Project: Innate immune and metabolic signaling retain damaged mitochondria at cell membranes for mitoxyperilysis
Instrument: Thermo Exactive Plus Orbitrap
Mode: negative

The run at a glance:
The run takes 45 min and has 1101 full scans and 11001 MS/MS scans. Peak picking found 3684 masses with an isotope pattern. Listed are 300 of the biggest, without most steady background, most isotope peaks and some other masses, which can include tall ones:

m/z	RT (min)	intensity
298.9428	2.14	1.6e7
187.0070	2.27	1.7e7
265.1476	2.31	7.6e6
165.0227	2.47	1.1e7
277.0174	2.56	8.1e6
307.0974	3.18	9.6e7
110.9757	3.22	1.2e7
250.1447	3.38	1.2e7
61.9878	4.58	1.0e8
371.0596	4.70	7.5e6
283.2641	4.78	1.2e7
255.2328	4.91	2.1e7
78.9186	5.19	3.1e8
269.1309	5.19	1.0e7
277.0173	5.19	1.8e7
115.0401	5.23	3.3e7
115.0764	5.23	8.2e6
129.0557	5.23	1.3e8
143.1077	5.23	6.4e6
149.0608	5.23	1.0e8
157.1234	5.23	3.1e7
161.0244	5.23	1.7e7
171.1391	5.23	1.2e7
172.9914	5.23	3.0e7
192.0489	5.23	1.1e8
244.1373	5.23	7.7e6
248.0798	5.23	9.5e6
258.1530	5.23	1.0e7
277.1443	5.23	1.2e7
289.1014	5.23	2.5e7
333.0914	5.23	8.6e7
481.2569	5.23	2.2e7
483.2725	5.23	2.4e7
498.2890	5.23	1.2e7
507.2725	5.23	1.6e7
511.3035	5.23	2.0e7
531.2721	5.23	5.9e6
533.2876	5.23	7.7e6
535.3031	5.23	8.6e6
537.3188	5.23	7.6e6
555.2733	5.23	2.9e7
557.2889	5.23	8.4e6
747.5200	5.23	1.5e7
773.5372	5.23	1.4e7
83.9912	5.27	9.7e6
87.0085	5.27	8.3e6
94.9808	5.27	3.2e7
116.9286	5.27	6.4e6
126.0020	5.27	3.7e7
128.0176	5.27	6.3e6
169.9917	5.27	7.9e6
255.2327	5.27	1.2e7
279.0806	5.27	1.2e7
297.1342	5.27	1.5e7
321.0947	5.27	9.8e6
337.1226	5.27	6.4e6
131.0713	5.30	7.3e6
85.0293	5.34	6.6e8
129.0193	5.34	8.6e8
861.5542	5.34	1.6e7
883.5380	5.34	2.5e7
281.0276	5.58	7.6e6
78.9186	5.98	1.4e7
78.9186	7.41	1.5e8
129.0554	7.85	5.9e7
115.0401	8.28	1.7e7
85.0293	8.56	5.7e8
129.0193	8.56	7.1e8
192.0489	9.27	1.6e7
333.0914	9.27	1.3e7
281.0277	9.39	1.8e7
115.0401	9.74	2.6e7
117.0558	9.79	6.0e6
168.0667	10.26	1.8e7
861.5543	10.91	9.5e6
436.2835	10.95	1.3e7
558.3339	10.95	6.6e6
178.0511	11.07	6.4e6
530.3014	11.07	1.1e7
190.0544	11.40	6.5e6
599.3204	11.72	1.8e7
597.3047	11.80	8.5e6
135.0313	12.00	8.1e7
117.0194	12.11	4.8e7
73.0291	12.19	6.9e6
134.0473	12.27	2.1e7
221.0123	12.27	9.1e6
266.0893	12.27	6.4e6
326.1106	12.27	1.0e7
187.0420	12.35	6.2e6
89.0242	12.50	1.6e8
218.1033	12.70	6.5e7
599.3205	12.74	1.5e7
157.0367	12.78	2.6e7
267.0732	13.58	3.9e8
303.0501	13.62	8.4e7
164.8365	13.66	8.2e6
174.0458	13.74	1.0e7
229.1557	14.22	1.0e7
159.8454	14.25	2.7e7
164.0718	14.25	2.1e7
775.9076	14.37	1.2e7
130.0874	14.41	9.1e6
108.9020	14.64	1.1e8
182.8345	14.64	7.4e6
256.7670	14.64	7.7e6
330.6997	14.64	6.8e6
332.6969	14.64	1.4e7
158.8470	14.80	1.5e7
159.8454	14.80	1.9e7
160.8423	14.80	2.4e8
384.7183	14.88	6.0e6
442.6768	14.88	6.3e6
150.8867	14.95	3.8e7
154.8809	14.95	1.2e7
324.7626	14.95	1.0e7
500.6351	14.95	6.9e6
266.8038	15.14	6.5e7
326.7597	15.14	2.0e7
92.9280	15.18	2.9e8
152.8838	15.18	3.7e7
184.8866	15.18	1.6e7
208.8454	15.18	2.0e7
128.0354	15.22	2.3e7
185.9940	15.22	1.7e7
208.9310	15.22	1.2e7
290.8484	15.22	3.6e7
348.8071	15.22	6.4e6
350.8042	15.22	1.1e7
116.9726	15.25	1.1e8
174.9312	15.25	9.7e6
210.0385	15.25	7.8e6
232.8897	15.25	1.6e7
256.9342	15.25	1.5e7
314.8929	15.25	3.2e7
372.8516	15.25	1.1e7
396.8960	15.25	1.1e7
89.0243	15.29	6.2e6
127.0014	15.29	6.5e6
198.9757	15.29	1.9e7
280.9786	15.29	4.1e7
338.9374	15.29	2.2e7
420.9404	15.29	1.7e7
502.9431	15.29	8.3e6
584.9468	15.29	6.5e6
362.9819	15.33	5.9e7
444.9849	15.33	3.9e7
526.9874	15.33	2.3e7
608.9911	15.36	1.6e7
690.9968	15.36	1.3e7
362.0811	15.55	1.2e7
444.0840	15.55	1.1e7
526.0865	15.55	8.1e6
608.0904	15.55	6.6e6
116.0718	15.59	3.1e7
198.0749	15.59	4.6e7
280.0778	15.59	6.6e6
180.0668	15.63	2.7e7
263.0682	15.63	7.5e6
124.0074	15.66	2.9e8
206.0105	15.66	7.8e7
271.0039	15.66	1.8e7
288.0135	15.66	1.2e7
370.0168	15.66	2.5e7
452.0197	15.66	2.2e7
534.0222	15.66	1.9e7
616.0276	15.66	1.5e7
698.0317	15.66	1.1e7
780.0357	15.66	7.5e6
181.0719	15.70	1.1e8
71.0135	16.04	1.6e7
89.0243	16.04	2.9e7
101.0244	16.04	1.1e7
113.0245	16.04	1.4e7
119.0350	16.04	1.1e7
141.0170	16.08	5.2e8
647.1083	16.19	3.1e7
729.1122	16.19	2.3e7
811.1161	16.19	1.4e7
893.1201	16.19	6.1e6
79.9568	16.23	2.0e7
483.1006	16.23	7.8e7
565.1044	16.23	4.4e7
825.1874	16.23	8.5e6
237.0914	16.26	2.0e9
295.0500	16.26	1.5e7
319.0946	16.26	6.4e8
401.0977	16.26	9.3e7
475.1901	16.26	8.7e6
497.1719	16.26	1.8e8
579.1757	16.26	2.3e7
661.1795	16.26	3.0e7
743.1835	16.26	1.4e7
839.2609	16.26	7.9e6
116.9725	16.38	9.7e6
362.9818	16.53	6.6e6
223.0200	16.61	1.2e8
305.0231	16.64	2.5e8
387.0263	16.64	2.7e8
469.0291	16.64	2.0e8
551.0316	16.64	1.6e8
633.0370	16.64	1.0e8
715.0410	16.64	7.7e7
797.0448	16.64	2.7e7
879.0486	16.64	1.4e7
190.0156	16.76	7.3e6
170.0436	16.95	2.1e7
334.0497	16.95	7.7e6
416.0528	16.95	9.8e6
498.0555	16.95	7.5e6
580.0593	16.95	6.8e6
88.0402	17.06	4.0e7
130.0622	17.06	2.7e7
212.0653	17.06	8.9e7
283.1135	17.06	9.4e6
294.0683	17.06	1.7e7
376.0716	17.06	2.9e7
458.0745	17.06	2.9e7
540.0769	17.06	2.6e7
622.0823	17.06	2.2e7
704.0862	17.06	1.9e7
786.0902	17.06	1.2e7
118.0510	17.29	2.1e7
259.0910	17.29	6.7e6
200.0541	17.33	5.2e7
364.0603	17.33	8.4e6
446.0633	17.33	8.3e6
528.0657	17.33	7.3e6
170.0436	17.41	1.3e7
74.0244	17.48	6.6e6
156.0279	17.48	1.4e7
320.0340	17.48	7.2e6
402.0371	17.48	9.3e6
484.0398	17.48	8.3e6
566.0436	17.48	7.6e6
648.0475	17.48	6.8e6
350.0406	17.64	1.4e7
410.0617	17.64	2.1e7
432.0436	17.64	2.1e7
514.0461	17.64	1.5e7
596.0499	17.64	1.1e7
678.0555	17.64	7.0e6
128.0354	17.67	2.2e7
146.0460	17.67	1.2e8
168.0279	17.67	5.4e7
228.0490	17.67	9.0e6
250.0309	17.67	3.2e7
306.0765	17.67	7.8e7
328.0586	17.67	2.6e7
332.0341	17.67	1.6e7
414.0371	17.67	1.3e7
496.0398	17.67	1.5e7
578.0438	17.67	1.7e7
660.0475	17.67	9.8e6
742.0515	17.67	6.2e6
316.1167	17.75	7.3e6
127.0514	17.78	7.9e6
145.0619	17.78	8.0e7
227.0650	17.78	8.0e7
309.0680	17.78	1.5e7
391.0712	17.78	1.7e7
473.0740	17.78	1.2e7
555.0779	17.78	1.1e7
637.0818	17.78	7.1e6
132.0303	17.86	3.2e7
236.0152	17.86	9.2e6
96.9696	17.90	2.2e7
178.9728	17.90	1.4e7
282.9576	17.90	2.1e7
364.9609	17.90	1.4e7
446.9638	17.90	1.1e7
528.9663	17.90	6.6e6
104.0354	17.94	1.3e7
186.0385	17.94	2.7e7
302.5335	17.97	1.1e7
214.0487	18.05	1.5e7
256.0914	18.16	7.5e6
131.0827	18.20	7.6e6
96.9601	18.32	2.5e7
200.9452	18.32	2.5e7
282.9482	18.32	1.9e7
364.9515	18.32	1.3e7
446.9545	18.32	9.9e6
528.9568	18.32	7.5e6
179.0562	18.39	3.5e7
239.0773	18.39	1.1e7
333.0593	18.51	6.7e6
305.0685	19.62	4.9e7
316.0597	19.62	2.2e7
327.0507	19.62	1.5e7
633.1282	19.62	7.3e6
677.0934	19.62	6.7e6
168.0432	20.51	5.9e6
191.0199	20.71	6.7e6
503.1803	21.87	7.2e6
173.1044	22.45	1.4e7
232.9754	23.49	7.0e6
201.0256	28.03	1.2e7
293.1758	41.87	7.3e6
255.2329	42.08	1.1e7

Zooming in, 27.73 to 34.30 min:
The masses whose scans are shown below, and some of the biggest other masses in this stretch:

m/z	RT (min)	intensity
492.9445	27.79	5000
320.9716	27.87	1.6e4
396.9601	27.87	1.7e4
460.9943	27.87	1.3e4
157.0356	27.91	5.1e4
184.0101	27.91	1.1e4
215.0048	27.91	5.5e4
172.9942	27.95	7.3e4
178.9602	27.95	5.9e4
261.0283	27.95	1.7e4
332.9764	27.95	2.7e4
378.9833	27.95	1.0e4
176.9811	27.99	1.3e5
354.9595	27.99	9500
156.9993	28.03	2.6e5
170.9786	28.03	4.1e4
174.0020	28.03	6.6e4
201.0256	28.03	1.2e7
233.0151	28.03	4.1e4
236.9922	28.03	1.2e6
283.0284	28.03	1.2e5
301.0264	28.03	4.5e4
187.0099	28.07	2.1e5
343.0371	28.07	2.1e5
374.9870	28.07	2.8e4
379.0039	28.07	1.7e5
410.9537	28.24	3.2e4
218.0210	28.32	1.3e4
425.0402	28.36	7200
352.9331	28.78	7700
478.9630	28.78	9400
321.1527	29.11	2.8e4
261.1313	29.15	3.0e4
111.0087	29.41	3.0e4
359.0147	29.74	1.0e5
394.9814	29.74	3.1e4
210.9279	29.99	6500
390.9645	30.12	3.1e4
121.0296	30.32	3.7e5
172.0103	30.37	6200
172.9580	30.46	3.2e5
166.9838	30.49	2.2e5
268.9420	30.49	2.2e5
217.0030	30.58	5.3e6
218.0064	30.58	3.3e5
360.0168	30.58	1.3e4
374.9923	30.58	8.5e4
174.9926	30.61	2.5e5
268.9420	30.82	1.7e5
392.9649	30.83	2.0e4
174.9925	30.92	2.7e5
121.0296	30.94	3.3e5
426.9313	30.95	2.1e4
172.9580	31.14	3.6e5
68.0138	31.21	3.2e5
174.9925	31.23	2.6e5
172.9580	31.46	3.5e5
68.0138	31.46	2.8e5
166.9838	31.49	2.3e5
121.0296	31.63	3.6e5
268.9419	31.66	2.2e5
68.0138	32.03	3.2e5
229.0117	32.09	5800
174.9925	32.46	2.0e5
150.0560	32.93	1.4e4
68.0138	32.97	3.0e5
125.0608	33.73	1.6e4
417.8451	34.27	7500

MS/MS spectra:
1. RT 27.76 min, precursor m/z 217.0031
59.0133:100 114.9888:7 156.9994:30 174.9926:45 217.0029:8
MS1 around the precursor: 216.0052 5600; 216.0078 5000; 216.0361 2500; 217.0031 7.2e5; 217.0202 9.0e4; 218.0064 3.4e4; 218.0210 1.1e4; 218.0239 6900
Neutral losses: C2H2O to 174.9926. By mass alone: 59.0133 C2H3O2-. Formula candidates: C4H11O6P2-, score 0.31.

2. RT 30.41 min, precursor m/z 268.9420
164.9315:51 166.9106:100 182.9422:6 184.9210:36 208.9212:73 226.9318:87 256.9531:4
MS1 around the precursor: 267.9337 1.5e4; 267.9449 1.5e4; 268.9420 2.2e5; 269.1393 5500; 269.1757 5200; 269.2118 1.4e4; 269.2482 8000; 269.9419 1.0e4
Reads as inorganic or metal-containing ion. (p = 0.80)

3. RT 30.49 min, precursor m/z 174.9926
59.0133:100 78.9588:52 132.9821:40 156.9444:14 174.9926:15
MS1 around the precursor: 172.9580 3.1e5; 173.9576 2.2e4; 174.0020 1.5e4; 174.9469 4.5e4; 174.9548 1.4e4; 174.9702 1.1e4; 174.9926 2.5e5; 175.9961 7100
Reads as inorganic or metal-containing ion. (p = 0.80)

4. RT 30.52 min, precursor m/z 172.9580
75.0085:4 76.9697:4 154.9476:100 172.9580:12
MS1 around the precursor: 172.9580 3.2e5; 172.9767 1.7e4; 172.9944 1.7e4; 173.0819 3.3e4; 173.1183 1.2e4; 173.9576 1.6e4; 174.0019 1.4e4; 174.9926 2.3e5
Reads as inorganic or metal-containing ion. (p = 0.80)

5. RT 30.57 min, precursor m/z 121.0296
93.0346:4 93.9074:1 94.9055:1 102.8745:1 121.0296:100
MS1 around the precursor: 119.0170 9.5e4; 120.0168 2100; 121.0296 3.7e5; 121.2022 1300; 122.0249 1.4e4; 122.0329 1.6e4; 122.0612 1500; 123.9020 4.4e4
Likely formula C7H6O2 ([M-H]-, ion C7H5O2-).

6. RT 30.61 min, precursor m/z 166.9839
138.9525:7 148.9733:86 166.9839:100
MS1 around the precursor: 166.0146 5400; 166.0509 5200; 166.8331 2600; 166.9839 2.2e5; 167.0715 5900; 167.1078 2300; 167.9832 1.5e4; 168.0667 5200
Reads as iron adduct ion (FeC3H11O2S-). This scan alone may not settle the call. (p = 0.80)

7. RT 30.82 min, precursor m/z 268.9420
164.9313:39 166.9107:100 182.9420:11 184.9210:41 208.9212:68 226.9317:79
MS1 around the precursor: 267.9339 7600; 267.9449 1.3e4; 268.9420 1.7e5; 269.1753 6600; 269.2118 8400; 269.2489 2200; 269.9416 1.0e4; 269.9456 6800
Reads as inorganic or metal-containing ion. (p = 0.80)

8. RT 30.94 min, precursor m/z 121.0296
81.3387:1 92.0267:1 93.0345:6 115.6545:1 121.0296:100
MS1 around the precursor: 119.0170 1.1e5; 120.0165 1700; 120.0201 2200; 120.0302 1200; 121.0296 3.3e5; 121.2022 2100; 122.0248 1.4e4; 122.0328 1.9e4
Likely formula C7H6O2 ([M-H]-, ion C7H5O2-). (p = 1.00). Class: Organooxygen compounds.
Fragment ions: 92.0267 C6H4O-• | 93.0345 C6H5O- (CO lost) | 121.0296 C7H5O2- precursor

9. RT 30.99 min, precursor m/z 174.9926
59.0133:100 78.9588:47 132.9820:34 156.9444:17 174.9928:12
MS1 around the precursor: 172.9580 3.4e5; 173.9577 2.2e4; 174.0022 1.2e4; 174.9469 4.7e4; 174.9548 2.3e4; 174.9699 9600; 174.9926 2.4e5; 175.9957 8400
Reads as inorganic or metal-containing ion. (p = 0.80)

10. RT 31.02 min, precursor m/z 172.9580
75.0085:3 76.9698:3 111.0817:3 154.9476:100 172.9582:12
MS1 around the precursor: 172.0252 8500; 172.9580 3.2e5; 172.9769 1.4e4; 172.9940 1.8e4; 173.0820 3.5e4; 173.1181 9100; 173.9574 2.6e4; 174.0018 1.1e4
Reads as inorganic or metal-containing ion. (p = 0.80)

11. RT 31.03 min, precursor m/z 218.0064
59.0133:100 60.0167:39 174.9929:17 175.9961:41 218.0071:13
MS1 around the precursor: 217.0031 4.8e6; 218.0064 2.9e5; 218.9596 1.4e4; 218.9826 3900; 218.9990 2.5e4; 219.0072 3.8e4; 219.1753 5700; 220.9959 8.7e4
Neutral losses: C2H2O to 175.9961. By mass alone: 59.0133 C2H3O2-.

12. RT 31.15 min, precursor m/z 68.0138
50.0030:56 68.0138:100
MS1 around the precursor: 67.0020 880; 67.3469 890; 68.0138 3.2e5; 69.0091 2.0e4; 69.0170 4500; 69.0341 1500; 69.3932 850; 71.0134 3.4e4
Likely formula C3H3NO ([M-H]-, ion C3H2NO-). (p = 0.89).
Fragment ions: 50.0030 C3N- (H2O lost) | 68.0138 C3H2NO- precursor
Ranked candidates for C3H3NO [M-H]-: 2-aminocycloprop-2-en-1-one, Nc1cc1=O, p=6% | Propiolamide, C#CC(N)=O, p=6% | 3-iminoprop-2-enal, N=C=CC=O, p=6% | Isoxazole, c1cnoc1, p=3% | none of these, p=79%

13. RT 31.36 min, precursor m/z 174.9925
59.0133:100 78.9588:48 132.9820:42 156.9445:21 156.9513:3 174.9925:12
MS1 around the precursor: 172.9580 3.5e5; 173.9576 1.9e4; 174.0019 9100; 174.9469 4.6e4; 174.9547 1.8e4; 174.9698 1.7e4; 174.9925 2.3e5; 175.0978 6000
Reads as inorganic or metal-containing ion. (p = 0.80)

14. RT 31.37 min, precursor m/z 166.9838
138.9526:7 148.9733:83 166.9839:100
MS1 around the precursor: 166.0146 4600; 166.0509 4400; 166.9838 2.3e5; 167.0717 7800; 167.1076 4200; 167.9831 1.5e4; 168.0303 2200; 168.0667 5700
Reads as iron adduct ion (FeC3H11O2S-). (p = 0.82)

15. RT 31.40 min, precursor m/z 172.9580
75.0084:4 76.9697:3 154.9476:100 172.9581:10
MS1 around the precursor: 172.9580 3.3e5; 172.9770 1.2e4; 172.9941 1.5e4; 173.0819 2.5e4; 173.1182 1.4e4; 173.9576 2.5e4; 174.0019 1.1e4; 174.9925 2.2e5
Reads as inorganic or metal-containing ion. (p = 0.80)

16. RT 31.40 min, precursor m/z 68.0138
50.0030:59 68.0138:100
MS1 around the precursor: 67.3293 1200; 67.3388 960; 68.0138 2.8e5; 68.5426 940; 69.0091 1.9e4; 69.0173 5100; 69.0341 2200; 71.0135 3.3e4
Likely formula C3H3NO ([M-H]-, ion C3H2NO-). (p = 0.89).
Fragment ions: 50.0030 C3N- (H2O lost) | 68.0138 C3H2NO- precursor

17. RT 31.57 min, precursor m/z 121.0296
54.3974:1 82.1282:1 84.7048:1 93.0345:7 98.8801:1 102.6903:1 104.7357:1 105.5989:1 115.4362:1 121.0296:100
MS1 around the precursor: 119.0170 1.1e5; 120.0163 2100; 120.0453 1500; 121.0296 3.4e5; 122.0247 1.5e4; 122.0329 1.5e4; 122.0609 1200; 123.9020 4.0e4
Composition C7H5O2-; not identified further. This scan alone may not settle the call.

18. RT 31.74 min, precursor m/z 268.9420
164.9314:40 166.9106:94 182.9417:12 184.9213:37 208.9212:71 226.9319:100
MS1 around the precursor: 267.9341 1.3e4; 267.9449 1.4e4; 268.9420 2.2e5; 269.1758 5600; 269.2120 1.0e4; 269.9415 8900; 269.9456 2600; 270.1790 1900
Reads as inorganic or metal-containing ion. (p = 0.80)

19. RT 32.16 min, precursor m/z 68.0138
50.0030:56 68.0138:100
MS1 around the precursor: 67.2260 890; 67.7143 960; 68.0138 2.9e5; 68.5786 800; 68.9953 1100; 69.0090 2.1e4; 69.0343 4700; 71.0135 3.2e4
Likely formula C3H3NO ([M-H]-, ion C3H2NO-). (p = 0.90).
Fragment ions: 50.0030 C3N- (H2O lost) | 68.0138 C3H2NO- precursor

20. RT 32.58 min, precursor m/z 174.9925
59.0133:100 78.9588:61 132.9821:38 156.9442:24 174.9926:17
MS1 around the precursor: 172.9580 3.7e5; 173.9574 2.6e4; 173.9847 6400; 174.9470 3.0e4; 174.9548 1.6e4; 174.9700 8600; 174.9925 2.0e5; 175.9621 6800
Reads as inorganic or metal-containing ion. (p = 0.80)

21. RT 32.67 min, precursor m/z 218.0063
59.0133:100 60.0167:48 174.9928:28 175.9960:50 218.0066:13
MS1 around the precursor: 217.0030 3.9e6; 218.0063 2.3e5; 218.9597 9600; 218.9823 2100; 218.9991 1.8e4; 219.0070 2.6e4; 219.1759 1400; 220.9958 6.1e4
Neutral losses: C2H2O to 175.9960. By mass alone: 59.0133 C2H3O2-.

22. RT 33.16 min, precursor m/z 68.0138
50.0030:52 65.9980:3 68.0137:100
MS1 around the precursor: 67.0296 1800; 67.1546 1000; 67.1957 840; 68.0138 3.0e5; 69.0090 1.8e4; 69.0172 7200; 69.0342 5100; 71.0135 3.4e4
Likely formula C3H3NO ([M-H]-, ion C3H2NO-). (p = 0.90).
Fragment ions: 50.0030 C3N- (H2O lost) | 68.0137 C3H2NO- precursor

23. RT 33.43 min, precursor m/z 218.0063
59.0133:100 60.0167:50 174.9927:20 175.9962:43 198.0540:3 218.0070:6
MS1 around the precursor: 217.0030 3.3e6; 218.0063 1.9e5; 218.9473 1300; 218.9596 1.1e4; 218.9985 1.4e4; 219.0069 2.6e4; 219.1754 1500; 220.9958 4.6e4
Neutral losses: C2H2O to 175.9962. By mass alone: 59.0133 C2H3O2-.

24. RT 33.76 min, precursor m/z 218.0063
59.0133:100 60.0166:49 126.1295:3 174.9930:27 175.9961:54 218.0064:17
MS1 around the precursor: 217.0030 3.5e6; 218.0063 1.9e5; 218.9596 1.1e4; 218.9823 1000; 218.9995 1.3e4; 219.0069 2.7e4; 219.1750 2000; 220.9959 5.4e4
Neutral losses: C2H2O to 175.9961. By mass alone: 59.0133 C2H3O2-.

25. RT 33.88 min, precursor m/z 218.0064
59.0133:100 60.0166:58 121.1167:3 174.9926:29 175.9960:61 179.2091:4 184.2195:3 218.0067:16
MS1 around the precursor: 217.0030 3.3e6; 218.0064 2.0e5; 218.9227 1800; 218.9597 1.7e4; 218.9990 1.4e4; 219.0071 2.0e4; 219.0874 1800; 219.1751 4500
Neutral losses: C2H2O to 175.9960. By mass alone: 59.0133 C2H3O2-.

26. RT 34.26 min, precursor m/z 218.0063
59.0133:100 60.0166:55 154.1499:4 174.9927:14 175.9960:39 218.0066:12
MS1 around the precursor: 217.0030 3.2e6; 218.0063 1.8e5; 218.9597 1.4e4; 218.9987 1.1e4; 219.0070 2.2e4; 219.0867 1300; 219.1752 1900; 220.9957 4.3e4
Neutral losses: C2H2O to 175.9960. By mass alone: 59.0133 C2H3O2-.

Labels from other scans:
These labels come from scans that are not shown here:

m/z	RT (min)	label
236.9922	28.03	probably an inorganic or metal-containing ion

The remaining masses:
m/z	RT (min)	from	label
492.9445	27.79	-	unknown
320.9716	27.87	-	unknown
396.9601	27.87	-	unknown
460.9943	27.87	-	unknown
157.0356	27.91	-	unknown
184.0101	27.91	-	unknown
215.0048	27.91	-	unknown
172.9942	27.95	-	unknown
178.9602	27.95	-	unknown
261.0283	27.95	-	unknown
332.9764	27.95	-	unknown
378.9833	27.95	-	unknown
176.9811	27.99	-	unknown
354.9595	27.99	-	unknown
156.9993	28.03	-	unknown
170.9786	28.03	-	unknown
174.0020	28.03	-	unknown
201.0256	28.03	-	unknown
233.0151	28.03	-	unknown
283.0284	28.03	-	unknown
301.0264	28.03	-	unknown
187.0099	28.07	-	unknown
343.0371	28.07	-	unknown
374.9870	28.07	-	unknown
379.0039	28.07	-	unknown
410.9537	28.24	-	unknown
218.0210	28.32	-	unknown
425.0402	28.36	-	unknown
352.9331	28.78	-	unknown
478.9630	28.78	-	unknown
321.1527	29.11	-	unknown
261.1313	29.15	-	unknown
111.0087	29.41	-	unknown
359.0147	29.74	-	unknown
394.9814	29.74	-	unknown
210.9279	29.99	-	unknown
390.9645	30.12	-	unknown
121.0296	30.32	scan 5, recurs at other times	probably C7H6O2 [M-H]- (perhaps background, or a peak's tail)
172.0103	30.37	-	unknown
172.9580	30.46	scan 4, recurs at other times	probably an inorganic or metal-containing ion (perhaps background, or a peak's tail)
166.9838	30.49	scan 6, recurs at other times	probably an iron adduct ion (perhaps background, or a peak's tail)
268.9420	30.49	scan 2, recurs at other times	probably an inorganic or metal-containing ion (perhaps background, or a peak's tail)
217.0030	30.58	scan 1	unknown
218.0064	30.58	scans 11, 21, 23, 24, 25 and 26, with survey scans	probably an isotope peak of 217.0030
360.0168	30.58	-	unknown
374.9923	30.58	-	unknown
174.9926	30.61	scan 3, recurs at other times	probably an inorganic or metal-containing ion (perhaps background, or a peak's tail)
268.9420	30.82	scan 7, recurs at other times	probably an inorganic or metal-containing ion (perhaps background, or a peak's tail)
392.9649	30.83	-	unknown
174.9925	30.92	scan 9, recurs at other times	probably an inorganic or metal-containing ion (perhaps background, or a peak's tail)
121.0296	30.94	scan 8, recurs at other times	probably C7H6O2 [M-H]- (perhaps background, or a peak's tail)
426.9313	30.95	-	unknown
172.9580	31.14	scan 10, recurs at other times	probably an inorganic or metal-containing ion (perhaps background, or a peak's tail)
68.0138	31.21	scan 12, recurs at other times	probably C3H3NO [M-H]- (perhaps background, or a peak's tail)
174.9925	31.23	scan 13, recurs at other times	probably an inorganic or metal-containing ion (perhaps background, or a peak's tail)
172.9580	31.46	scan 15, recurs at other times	probably an inorganic or metal-containing ion (perhaps background, or a peak's tail)
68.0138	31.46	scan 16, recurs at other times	probably C3H3NO [M-H]- (perhaps background, or a peak's tail)
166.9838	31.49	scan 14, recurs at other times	probably an iron adduct ion (perhaps background, or a peak's tail)
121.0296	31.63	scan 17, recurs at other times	probably C7H5O2- (perhaps background, or a peak's tail)
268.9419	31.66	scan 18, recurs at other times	probably an inorganic or metal-containing ion (perhaps background, or a peak's tail)
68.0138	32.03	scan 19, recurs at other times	probably C3H3NO [M-H]- (perhaps background, or a peak's tail)
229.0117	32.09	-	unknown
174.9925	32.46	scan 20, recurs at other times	probably an inorganic or metal-containing ion (perhaps background, or a peak's tail)
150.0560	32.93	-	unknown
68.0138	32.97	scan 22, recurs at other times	probably C3H3NO [M-H]- (perhaps background, or a peak's tail)
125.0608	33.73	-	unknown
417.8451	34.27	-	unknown